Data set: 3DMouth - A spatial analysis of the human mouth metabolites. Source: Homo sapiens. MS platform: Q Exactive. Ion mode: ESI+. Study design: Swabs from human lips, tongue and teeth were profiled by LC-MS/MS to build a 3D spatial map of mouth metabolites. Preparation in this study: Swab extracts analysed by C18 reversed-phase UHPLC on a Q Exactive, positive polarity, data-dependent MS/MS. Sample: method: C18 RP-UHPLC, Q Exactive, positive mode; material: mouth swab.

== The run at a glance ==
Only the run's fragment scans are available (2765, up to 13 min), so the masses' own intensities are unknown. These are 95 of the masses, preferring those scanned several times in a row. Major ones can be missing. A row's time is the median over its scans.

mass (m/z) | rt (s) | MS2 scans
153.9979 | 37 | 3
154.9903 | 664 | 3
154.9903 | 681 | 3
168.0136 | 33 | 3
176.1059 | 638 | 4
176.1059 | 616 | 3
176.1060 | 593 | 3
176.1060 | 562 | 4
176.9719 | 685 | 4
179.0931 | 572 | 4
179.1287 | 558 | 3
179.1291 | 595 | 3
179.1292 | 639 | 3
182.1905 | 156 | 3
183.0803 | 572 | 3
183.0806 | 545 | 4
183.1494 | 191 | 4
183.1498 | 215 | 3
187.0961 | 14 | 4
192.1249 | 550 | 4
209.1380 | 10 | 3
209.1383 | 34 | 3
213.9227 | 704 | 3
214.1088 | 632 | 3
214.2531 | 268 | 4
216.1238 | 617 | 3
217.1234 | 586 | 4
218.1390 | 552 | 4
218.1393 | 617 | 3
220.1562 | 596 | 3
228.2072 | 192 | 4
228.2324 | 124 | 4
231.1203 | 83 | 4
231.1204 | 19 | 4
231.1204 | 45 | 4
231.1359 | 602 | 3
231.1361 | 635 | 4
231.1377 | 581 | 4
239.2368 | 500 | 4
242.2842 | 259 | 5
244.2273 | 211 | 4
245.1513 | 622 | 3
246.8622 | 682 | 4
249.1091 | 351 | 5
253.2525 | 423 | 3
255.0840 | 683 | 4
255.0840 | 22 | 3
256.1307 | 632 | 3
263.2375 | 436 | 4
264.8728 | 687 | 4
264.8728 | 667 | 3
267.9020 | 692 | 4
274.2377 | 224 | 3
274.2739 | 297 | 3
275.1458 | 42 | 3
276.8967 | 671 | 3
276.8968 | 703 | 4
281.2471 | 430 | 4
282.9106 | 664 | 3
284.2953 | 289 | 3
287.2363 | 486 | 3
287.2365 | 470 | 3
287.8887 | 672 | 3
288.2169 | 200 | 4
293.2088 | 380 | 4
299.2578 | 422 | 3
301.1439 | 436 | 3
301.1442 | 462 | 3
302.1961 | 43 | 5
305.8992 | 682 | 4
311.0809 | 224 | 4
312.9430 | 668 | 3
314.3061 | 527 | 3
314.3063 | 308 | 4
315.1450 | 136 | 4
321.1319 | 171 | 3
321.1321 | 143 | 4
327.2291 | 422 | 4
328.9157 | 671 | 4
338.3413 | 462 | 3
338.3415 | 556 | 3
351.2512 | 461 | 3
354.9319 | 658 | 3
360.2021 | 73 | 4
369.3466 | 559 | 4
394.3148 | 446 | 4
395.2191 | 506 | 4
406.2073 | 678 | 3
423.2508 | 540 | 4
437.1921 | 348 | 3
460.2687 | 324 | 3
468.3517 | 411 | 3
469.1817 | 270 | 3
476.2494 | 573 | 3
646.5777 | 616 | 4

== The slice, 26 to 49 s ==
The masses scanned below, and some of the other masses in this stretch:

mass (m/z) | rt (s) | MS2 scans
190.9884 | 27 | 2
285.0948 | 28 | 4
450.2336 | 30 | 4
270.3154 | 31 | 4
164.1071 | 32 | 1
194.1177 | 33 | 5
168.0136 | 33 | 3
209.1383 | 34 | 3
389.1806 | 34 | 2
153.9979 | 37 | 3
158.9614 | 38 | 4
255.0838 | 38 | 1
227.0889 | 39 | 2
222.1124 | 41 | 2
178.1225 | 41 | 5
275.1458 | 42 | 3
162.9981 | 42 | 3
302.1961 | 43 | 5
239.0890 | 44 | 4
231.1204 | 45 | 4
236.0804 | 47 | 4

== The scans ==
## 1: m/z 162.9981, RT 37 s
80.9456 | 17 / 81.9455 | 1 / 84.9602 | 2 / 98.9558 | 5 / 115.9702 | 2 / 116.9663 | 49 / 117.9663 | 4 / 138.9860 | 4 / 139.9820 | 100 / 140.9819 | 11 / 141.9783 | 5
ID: Likely inorganic or metal-containing ion.

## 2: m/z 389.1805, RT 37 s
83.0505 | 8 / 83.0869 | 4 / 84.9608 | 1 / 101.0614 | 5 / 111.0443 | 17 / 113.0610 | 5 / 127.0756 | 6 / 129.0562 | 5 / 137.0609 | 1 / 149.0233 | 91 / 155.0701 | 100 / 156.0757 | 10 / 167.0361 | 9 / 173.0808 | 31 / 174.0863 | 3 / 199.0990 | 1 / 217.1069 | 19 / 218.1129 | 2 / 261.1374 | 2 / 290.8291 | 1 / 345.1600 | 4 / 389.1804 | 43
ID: [M+H]+ of C18H28O9; best candidate, uncertain: 1,4,7,14,17-pentaoxacyclotricosane-8,13,18,23-tetrone, O=C1CCCCC(=O)OCCOC(=O)CCCCC(=O)OCCOCCO1.
Structure candidates for C18H28O9 [M+H]+, most likely first: 1,4,7,14,17-pentaoxacyclotricosane-8,13,18,23-tetrone, O=C1CCCCC(=O)OCCOC(=O)CCCCC(=O)OCCOCCO1: 0.65 | other: 0.35

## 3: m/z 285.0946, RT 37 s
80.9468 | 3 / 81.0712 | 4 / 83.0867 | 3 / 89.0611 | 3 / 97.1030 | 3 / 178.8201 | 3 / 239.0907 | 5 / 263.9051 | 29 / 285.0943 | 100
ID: Mass differences fit CH2O2 to 239.0907. Ion formula probably C11H18NaO7+. Another ion of the same compound would help confirm this.

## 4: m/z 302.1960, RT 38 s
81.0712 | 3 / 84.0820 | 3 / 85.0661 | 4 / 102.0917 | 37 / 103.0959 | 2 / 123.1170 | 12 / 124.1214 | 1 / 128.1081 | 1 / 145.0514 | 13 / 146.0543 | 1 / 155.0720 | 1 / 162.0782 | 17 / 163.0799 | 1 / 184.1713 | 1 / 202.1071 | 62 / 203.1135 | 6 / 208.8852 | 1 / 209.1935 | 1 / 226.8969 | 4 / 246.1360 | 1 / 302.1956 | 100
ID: Peaks explained: 202.1071 C9H16NO4+, 162.0782 C6H12NO4+, 145.0514 C6H9O4+, 123.1170 C9H15+, 102.0917 C5H12NO+, 85.0661 C5H9O+. [M+H]+ of C15H27NO5; best candidate, uncertain: CC1(C)CC(O)CC(C)(C)N1CCOC(=O)CCC(=O)O.
Structure candidates for C15H27NO5 [M+H]+, most likely first: CC1(C)CC(O)CC(C)(C)N1CCOC(=O)CCC(=O)O: 0.52 | other: 0.48

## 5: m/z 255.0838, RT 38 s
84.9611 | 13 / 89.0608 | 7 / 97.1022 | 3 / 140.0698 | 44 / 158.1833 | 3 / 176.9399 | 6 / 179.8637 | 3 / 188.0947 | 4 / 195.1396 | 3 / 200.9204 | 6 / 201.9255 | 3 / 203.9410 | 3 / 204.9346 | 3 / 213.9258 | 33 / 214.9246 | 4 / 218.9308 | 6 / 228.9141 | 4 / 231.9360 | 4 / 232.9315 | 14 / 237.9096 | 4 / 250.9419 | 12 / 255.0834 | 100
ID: Small ions: 97.1022 C7H13+, 89.0608 C4H9O2+.

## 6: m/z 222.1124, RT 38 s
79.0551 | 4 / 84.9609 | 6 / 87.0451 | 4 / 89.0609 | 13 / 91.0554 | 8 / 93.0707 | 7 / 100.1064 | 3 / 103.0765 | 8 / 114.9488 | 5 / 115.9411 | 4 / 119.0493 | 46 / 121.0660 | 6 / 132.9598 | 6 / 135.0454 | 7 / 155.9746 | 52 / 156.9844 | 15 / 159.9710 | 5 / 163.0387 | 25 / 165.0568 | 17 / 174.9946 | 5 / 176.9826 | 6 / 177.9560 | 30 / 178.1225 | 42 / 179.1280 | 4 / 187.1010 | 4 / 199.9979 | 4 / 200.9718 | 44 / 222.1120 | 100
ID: Mass differences fit CO2 to 178.1225, C3H9N to 163.0387, C5H7NO3 to 93.0707. Assigned product ions: 178.1225 C11H16NO+, 119.0493 C8H7O+. The ion is C12H16NO3+.

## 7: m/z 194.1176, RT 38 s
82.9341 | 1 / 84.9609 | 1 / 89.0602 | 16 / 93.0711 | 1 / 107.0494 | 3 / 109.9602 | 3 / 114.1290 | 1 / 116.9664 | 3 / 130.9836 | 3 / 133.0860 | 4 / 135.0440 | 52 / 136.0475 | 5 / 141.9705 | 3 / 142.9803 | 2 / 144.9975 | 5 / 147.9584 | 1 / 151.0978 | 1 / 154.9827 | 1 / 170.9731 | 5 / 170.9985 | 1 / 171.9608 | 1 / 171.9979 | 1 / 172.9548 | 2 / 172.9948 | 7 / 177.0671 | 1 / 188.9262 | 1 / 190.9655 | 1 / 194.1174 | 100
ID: Mass differences fit C3H9N to 135.0440. Fragments: 135.0440 C8H7O2+, 107.0494 C7H7O+. Ion formula probably C11H16NO2+.

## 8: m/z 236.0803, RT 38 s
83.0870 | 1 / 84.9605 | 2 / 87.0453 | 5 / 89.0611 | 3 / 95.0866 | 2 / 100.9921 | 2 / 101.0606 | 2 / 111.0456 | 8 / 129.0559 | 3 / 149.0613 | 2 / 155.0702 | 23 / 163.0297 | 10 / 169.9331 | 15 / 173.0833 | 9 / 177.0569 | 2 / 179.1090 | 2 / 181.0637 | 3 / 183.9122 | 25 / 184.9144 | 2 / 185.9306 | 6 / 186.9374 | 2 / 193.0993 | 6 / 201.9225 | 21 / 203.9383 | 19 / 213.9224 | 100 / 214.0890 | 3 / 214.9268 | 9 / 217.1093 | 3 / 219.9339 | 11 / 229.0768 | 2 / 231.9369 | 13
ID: Small ions: 111.0456 C6H7O2+, 87.0453 C4H7O2+.

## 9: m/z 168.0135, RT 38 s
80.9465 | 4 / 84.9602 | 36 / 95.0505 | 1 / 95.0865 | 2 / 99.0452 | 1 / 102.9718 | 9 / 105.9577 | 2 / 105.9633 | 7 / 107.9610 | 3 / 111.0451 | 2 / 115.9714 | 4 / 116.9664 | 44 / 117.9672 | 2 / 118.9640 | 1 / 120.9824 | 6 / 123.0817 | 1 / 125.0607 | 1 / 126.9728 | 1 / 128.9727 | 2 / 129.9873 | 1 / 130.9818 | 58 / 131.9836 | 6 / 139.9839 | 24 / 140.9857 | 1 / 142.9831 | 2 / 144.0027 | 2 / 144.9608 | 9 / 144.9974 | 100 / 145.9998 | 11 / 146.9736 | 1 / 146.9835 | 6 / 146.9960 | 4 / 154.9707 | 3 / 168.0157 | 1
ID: Likely inorganic or metal-containing ion. A better scan would help confirm this.

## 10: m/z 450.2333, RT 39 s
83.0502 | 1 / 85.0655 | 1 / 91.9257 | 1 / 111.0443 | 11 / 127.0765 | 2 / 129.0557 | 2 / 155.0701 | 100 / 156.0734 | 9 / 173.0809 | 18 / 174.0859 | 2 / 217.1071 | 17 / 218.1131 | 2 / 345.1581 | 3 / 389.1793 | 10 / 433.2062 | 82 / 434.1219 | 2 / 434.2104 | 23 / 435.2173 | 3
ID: Mass differences fit NH3 to 433.2062. [M+NH4]+ of C20H32O10, probably 1,4,7,14,17,20-hexaoxacyclohexacosane-8,13,21,26-tetrone, O=C1CCCCC(=O)OCCOCCOC(=O)CCCCC(=O)OCCOCCO1. Likely class: Carboxylic acids and derivatives.
Structure candidates for C20H32O10 [M+NH4]+, most likely first: 1,4,7,14,17,20-hexaoxacyclohexacosane-8,13,21,26-tetrone, O=C1CCCCC(=O)OCCOCCOC(=O)CCCCC(=O)OCCOCCO1: 0.74 | other: 0.26

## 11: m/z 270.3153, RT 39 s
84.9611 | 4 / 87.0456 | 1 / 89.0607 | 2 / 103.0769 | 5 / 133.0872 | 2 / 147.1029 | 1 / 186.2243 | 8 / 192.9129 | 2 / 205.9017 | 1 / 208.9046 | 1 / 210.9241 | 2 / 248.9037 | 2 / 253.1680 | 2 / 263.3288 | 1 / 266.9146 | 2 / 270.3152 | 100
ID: Ion formula probably C18H40N+.

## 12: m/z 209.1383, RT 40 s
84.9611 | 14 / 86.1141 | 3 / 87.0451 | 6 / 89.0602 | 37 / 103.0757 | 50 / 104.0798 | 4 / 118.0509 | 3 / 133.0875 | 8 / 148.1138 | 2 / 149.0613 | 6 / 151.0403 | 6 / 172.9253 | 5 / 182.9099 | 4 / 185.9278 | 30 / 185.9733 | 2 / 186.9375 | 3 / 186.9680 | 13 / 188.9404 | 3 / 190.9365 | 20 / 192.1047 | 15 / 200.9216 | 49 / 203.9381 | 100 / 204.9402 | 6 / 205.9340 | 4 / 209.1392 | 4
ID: Assigned ions: 133.0875 C6H13O3+, 103.0757 C5H11O2+, 89.0602 C4H9O2+, 87.0451 C4H7O2+. The ion is C9H21O5+. Some main peaks are unassigned, so the spectrum may be mixed.

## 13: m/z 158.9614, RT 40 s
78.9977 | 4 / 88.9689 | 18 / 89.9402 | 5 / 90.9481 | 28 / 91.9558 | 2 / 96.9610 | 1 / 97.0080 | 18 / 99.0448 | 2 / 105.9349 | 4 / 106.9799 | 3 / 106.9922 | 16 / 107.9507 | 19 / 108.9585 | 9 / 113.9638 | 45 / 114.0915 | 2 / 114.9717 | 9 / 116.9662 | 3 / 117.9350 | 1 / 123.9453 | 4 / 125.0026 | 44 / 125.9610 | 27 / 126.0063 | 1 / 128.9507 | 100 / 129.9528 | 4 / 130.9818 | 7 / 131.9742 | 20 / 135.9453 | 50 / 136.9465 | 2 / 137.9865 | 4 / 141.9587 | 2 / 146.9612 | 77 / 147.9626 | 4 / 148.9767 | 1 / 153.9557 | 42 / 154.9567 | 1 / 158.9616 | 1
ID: Likely salt cluster ion.

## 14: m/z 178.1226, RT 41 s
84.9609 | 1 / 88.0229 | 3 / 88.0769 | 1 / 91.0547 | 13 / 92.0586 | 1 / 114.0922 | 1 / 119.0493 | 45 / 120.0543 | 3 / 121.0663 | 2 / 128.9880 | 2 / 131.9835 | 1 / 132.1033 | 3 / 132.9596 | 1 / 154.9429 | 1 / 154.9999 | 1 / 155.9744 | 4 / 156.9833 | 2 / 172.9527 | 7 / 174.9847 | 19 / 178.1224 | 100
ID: Mass differences fit C3H9N to 119.0493. The ion is C11H16NO+. A better scan would help confirm this.

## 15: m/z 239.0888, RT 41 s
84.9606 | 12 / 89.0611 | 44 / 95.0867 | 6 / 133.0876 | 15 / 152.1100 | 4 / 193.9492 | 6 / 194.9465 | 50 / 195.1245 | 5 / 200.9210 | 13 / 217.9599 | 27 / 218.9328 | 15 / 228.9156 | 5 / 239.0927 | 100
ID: Small ions: 95.0867 C7H11+, 89.0611 C4H9O2+.

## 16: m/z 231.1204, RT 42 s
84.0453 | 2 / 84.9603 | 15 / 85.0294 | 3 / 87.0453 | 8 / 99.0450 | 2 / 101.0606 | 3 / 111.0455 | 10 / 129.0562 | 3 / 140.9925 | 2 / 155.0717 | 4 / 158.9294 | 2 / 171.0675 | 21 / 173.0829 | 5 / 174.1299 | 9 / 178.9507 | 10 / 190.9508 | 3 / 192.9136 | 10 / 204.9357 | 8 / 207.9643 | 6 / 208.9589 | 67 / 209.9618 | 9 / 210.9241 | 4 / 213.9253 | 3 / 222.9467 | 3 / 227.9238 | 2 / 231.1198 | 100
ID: The ion is C9H20NaO5+. Another ion of the same compound would help confirm this.

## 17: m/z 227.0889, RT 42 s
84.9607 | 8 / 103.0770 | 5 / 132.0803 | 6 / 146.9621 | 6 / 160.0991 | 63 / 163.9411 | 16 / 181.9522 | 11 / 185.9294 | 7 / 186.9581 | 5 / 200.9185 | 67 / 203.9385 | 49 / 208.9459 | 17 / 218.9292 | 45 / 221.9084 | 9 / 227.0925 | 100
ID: Likely inorganic or metal-containing ion.

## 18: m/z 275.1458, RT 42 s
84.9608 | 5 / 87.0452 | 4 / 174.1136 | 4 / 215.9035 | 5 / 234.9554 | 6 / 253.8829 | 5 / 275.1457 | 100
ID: Ion formula probably C11H24NaO6+. Another ion of the same compound would help confirm this.

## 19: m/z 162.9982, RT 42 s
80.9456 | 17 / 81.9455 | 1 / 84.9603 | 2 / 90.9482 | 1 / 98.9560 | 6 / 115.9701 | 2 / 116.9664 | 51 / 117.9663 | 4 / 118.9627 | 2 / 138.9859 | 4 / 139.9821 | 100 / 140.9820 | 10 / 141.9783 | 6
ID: Likely inorganic or metal-containing ion.

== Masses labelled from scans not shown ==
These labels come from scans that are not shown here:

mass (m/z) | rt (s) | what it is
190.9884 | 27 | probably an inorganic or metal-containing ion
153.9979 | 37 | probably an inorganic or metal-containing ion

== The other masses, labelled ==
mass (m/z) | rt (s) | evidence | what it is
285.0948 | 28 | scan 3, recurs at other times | tentatively C11H18NaO7+ (perhaps background, or a peak's tail)
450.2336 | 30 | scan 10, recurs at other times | likely 1,4,7,14,17,20-hexaoxacyclohexacosane-8,13,21,26-tetrone, C20H32O10 [M+NH4]+, usually a lab contaminant (perhaps background, or a peak's tail)
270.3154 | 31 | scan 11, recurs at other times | tentatively C18H40N+ (perhaps background, or a peak's tail)
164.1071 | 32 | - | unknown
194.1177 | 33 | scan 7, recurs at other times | tentatively C11H16NO2+ (perhaps background, or a peak's tail)
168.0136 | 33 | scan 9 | probably an inorganic or metal-containing ion
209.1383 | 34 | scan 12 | probably C9H21O5+ (the spectrum may be mixed)
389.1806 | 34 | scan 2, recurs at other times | tentatively 1,4,7,14,17-pentaoxacyclotricosane-8,13,18,23-tetrone, C18H28O9 [M+H]+, usually a lab contaminant (perhaps background, or a peak's tail)
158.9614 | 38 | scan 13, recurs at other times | probably a salt cluster ion (perhaps background, or a peak's tail)
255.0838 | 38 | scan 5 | unknown
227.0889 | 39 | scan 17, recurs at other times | probably an inorganic or metal-containing ion (perhaps background, or a peak's tail)
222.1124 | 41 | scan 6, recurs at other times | C12H16NO3+ (perhaps background, or a peak's tail)
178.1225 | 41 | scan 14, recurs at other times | probably C11H16NO+ (perhaps background, or a peak's tail)
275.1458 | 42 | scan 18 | tentatively C11H24NaO6+
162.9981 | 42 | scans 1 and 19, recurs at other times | probably an inorganic or metal-containing ion (perhaps background, or a peak's tail)
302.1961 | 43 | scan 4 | tentatively CC1(C)CC(O)CC(C)(C)N1CCOC(=O)CCC(=O)O, C15H27NO5 [M+H]+, usually a lab contaminant
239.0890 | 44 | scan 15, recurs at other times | unknown (perhaps background, or a peak's tail)
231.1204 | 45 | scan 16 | probably C9H20NaO5+
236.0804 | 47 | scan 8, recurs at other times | unknown (perhaps background, or a peak's tail)